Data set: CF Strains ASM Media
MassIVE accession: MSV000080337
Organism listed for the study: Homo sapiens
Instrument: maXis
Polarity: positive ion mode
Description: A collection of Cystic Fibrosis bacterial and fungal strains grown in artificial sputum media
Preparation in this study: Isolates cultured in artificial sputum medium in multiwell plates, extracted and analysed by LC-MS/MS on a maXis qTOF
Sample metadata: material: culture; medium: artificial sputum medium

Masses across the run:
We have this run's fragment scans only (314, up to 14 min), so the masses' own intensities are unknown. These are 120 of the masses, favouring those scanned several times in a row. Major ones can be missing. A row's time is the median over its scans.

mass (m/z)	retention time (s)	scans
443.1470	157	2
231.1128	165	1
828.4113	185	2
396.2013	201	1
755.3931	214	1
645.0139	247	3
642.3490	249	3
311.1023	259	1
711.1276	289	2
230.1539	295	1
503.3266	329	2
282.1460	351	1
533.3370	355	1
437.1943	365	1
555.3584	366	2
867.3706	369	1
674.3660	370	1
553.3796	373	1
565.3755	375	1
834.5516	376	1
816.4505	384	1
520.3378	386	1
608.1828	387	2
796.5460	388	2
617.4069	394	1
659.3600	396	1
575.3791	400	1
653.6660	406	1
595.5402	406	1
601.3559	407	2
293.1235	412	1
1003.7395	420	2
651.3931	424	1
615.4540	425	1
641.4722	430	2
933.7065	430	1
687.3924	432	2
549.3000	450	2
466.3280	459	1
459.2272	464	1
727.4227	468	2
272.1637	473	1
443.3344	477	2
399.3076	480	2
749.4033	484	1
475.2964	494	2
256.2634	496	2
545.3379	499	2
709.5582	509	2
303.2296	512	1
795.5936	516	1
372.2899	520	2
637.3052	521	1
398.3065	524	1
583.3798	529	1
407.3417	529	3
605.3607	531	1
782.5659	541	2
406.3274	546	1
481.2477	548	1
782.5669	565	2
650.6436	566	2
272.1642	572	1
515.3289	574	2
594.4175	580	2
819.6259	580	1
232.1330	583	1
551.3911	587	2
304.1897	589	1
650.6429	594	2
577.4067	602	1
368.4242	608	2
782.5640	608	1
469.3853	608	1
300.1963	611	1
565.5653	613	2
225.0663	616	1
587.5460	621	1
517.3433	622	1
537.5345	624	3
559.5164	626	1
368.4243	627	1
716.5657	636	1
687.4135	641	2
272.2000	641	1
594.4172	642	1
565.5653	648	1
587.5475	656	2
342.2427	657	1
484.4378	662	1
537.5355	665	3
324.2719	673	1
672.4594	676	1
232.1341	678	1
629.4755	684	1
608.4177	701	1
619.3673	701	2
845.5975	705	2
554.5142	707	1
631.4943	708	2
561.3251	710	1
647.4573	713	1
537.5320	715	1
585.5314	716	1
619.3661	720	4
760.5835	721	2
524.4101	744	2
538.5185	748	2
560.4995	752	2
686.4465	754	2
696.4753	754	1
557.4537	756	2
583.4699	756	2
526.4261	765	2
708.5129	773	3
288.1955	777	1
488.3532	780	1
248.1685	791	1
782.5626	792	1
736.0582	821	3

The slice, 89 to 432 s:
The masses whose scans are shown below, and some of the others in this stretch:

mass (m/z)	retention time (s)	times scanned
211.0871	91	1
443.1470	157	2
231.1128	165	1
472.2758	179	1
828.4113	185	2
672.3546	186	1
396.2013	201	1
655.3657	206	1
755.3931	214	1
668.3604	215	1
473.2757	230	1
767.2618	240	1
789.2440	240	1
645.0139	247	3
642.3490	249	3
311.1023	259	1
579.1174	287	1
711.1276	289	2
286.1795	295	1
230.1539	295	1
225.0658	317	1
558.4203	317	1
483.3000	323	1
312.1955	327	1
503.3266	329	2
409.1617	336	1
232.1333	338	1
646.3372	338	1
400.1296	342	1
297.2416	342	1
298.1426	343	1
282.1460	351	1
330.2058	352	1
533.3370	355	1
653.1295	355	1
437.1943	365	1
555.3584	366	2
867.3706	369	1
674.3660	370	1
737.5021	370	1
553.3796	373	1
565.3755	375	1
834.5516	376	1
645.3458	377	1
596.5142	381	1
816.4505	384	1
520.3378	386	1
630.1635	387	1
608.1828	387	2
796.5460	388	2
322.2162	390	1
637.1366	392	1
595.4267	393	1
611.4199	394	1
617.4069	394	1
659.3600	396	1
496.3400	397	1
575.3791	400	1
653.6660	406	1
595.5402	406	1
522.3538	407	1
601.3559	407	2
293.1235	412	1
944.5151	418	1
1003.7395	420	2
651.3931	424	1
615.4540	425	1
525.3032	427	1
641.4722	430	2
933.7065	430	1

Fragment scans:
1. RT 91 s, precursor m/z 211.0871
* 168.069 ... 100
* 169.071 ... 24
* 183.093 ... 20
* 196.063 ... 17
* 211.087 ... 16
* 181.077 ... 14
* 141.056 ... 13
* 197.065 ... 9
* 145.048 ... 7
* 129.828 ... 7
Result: [M+H]+ of C13H10N2O, probably Pyocyanin, C[n+]1c2ccccc2nc2c([O-])cccc21. Likely class: Diazanaphthalenes.
Possible structures for C13H10N2O [M+H]+ (probability): Pyocyanin, C[n+]1c2ccccc2nc2c([O-])cccc21 84%; other 16%
Annotated peaks: 181.077 C12H9N2+; 183.093 C12H11N2+; 211.087 C13H11N2O+ precursor

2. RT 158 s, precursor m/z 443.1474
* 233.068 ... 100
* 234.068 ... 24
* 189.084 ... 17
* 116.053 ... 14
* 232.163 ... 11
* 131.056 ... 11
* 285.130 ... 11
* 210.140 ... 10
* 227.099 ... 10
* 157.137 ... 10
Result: [2M+Na]+ of C13H10N2O; best candidate, uncertain: Pyocyanin, C[n+]1c2ccccc2nc2c([O-])cccc21. Another ion of the same compound would help confirm this.
Annotated peaks: 233.068 C13H10N2NaO+

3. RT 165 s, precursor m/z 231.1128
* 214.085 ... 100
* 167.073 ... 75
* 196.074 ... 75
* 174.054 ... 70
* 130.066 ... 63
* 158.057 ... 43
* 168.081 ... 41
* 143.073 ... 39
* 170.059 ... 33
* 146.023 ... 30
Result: Likely formula C13H14N2O2 ([M+H]+, ion C13H15N2O2+).
Annotated peaks: 130.066 C9H8N+; 168.081 C12H10N+; 170.059 C11H8NO+; 174.054 C10H8NO2+; 214.085 C13H12NO2+

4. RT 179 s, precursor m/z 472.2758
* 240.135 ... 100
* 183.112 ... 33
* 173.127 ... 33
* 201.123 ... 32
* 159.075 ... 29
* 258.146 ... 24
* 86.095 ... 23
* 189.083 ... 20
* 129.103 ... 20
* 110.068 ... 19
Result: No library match. Formula: undetermined. Fragments with one fitting formula: 86.095 C5H12N+. Possible markers: 86.095 (leucine or isoleucine immonium).

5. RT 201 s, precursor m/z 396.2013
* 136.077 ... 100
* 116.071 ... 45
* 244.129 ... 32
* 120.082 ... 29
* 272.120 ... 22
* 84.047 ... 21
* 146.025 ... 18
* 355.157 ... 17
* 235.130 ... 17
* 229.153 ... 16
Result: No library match. Formula: undetermined. Fragments with one fitting formula: 116.071 C5H10NO2+.

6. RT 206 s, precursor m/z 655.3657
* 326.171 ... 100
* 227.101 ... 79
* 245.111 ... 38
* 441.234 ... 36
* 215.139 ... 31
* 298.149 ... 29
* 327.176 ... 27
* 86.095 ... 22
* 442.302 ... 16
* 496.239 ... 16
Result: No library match. Formula: undetermined. Fragments with one fitting formula: 86.095 C5H12N+. Possible markers: 86.095 (leucine or isoleucine immonium).

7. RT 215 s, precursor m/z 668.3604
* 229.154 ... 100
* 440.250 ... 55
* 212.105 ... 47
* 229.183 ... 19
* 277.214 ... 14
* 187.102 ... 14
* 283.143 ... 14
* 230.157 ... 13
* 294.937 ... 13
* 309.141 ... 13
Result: Likely formula C30H49N7O10 ([M+H]+, ion C30H50N7O10+). Likely class: Peptidomimetics. This scan alone may not settle the call.
Annotated peaks: 229.154 C11H21N2O3+; 283.143 C17H19N2O2+

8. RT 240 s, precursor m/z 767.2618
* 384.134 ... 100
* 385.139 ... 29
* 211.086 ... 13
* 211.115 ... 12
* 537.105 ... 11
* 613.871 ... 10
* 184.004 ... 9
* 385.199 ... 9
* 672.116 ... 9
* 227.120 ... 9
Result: Possibly a dimer of the ion at 384.134. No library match. Formula: undetermined.

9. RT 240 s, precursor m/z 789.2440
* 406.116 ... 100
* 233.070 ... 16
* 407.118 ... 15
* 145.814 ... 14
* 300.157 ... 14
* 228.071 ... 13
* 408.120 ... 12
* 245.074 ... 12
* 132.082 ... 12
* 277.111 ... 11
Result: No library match. Formula: undetermined. Fragments with one fitting formula: 132.082 C9H10N+.

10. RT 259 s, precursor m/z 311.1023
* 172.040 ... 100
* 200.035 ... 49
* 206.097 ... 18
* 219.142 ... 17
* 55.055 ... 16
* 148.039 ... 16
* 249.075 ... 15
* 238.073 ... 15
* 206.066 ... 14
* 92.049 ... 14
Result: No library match. Formula: undetermined. Fragments with one fitting formula: 55.055 C4H7+.

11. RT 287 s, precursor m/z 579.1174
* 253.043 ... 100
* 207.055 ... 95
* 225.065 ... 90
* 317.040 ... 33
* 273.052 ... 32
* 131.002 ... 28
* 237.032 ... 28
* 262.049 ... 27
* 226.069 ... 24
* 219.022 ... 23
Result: Ion formula probably C27H23N4O9S+.

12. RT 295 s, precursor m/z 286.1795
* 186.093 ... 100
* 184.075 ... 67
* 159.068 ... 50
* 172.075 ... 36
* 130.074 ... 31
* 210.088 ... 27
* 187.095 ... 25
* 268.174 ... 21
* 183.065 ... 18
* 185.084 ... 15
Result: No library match. Formula: undetermined.

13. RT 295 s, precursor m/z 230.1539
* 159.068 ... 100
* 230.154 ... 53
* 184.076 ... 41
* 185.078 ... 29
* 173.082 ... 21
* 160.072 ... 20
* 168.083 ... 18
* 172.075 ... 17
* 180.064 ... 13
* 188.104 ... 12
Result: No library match. Formula: undetermined.

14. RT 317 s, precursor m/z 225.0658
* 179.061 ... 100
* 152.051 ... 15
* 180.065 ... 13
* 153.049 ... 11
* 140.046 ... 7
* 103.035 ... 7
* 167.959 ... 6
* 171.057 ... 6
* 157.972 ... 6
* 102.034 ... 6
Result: [M+H]+ of C13H8N2O2; best candidate, uncertain: phenazine-1-carboxylic acid, O=C(O)c1cccc2nc3ccccc3nc12.
Possible structures for C13H8N2O2 [M+H]+ (probability): phenazine-1-carboxylic acid, O=C(O)c1cccc2nc3ccccc3nc12 56%; phenazine-2-carboxylic acid, O=C(O)c1ccc2nc3ccccc3nc2c1 3%; other 41%
Annotated peaks: 102.034 C7H4N+; 179.061 C12H7N2+

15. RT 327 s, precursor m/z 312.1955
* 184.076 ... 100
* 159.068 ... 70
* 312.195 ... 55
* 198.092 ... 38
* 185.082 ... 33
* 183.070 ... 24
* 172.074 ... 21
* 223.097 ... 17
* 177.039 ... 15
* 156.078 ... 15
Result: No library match. Ranked ion formulas (unconfirmed): C20H26NO2+, score 0.90. Top candidate: [M+H]+ of C20H25NO2. Assuming C20H26NO2+: fragments: 198.092 C13H12NO+, 184.076 C12H10NO+.

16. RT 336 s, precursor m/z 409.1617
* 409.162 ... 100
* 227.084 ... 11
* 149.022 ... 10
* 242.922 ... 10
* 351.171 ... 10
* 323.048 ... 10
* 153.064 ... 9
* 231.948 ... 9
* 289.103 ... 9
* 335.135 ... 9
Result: Ion formula probably C22H26NaO6+. This scan alone may not settle the call.

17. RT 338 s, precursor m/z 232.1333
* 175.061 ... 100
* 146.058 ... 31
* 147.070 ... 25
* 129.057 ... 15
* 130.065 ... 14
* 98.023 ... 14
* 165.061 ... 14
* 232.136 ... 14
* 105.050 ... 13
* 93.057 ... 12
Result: Likely formula C14H17NO2 ([M+H]+, ion C14H18NO2+).

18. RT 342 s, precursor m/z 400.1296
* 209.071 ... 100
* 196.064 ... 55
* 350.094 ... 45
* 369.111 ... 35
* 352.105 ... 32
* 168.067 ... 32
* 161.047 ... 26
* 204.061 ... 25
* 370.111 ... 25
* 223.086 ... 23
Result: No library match. Ranked ion formulas (unconfirmed): C23H18N3O4+, score 0.25.

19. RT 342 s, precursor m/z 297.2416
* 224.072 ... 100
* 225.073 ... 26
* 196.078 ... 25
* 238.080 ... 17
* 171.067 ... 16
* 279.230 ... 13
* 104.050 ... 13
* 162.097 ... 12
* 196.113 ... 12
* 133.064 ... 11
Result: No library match. Formula: undetermined. Losses from the precursor: H2O to 279.230.

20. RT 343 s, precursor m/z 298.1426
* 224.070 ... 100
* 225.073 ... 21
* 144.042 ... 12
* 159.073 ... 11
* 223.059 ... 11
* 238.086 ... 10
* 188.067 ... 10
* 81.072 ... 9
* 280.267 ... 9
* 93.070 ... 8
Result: Likely formula C18H19NO3 ([M+H]+, ion C18H20NO3+). This scan alone may not settle the call.
Annotated peaks: 93.070 C7H9+; 224.070 C14H10NO2+; 238.086 C15H12NO2+

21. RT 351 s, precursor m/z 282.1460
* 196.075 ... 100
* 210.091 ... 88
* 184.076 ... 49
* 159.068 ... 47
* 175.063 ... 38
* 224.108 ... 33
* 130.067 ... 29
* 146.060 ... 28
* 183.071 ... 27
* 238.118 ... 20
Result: Likely calcium adduct ion: CaC9H26N2O5+.

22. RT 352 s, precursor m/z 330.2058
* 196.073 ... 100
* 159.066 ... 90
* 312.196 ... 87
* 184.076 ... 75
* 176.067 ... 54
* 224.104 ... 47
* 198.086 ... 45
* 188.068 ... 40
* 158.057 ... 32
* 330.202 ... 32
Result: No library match. Formula: undetermined. Losses from the precursor: H2O to 312.196.

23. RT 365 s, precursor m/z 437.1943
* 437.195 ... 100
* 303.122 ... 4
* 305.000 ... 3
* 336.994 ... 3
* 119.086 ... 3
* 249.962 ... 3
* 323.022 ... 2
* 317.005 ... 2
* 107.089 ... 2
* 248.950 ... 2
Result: Ion formula probably C24H30NaO6+.

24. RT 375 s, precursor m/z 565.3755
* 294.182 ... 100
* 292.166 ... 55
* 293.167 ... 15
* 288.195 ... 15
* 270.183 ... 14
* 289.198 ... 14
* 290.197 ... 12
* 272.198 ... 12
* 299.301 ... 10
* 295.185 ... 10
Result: Ion formula probably C36H50N2NaO2+. Another ion of the same compound would help confirm this.
Annotated peaks: 270.183 C16H25NNaO+; 272.198 C16H27NNaO+; 292.166 C18H23NNaO+; 294.182 C18H25NNaO+

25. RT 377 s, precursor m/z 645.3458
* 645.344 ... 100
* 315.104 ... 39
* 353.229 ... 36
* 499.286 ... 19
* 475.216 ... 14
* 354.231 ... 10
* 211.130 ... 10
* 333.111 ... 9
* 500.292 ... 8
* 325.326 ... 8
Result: Ion formula probably C30H54NaO13+.
Possible structures for C30H54O13 [M+Na]+ (probability): CCCCCCC(CC(=O)O)OC(=O)CC(CCCCCC)OC1OC(C)C(O)C(O)C1OC1OC(C)C(O)C(O)C1O 13%; CCCCCCCC(CC(=O)O)OC(=O)CC(CCCCC)OC1OC(C)C(O)C(O)C1OC1OC(C)C(O)C(O)C1O 10%; other 77%
Annotated peaks: 211.130 C10H20NaO3+; 499.286 C24H44NaO9+; 645.344 C30H54NaO13+ precursor

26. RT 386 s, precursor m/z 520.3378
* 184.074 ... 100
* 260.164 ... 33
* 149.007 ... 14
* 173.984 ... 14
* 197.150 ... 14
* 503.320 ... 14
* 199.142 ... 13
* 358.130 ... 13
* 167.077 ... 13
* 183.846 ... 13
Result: Ion formula C26H51NO7P+; adduct and structure open. This scan alone may not settle the call. Much of the strong signal is not assigned to this ion.

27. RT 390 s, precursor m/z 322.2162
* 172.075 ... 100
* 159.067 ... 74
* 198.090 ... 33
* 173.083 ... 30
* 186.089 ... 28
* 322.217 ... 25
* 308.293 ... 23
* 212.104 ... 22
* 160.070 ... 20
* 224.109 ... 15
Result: Ion formula probably C22H28NO+.
Annotated peaks: 172.075 C11H10NO+; 198.090 C13H12NO+; 322.217 C22H28NO+ precursor

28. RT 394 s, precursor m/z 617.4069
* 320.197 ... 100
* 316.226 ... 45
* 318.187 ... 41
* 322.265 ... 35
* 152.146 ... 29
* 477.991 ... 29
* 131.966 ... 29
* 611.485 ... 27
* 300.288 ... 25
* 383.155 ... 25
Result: Ion formula probably C40H54N2NaO2+. Another ion of the same compound would help confirm this. Much of the strong signal is not assigned to this ion.

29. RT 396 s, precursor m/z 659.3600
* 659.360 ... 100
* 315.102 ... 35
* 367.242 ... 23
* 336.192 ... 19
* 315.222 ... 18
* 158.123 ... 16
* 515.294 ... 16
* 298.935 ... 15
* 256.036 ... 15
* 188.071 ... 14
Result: Ion formula probably C31H56NaO13+. This scan alone may not settle the call.

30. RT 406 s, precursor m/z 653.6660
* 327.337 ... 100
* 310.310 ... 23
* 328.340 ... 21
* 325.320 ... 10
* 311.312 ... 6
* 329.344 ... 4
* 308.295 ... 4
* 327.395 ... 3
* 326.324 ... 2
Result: Ion formula probably C40H85N4O2+.
Annotated peaks: 308.295 C20H38NO+; 310.310 C20H40NO+; 325.320 C20H41N2O+; 327.337 C20H43N2O+

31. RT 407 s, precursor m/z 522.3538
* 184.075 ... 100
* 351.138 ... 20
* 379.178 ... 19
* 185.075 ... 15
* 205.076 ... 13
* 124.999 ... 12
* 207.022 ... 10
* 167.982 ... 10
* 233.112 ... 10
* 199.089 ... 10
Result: Ion formula probably C26H53NO7P+. Likely class: Glycerophospholipids.
Annotated peaks: 124.999 C2H6O4P+

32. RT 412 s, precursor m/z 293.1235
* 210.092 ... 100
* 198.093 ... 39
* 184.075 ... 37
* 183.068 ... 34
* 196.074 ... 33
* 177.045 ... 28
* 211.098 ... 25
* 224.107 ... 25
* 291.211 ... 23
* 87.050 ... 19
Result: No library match. Formula: undetermined.

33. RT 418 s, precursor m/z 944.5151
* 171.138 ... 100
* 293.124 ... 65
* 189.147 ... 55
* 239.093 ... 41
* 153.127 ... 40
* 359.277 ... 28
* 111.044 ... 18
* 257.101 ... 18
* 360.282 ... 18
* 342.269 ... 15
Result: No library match. Formula: undetermined.

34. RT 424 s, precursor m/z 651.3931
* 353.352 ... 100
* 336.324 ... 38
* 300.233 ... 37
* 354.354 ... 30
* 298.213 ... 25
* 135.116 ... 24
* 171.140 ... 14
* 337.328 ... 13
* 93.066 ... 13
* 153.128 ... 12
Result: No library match. Formula: undetermined. Fragments with one fitting formula: 153.128 C10H17O+.

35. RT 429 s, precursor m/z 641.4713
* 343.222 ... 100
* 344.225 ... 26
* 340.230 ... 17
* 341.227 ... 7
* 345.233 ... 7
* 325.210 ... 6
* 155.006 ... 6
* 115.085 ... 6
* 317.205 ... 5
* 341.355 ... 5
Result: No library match. Formula: undetermined. Fragments with one fitting formula: 115.085 C5H11N2O+.

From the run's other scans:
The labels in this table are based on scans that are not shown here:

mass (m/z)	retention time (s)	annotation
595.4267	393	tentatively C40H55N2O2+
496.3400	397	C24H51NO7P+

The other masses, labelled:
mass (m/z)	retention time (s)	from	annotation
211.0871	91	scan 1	likely Pyocyanin, C13H10N2O [M+H]+
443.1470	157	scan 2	tentatively Pyocyanin, C13H10N2O [2M+Na]+
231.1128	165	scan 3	probably C13H14N2O2 [M+H]+
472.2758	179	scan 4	unknown
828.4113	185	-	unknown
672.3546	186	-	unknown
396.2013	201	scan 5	unknown
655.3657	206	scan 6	unknown
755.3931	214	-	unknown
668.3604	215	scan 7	probably C30H49N7O10 [M+H]+
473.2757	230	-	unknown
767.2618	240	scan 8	unknown
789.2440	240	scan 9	unknown
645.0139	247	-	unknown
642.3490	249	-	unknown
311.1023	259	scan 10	unknown
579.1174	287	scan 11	tentatively C27H23N4O9S+
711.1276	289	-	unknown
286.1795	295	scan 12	unknown
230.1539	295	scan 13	unknown
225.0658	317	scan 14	tentatively phenazine-1-carboxylic acid, C13H8N2O2 [M+H]+
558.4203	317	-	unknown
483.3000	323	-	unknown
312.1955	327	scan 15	unknown
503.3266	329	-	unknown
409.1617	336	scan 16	tentatively C22H26NaO6+
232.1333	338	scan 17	probably C14H17NO2 [M+H]+
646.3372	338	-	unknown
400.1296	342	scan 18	unknown
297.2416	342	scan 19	unknown
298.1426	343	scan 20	probably C18H19NO3 [M+H]+
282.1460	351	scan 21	probably a calcium adduct ion
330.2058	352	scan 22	unknown
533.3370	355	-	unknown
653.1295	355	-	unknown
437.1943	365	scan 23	tentatively C24H30NaO6+
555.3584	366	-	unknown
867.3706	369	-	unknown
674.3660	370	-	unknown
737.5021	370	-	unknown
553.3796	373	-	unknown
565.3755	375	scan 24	tentatively C36H50N2NaO2+
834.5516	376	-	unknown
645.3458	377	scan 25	tentatively C30H54NaO13+
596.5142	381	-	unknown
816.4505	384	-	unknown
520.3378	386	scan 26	probably C26H51NO7P+ (the spectrum may be mixed)
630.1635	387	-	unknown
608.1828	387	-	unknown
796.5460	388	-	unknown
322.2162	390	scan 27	tentatively C22H28NO+
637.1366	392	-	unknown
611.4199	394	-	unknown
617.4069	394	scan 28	tentatively C40H54N2NaO2+ (the spectrum may be mixed)
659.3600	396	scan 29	tentatively C31H56NaO13+
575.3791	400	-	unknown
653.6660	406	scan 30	tentatively C40H85N4O2+
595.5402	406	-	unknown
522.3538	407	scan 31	tentatively C26H53NO7P+
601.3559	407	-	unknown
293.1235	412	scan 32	unknown
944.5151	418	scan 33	unknown
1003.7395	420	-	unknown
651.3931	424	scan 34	unknown
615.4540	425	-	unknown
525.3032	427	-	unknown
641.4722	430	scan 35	unknown
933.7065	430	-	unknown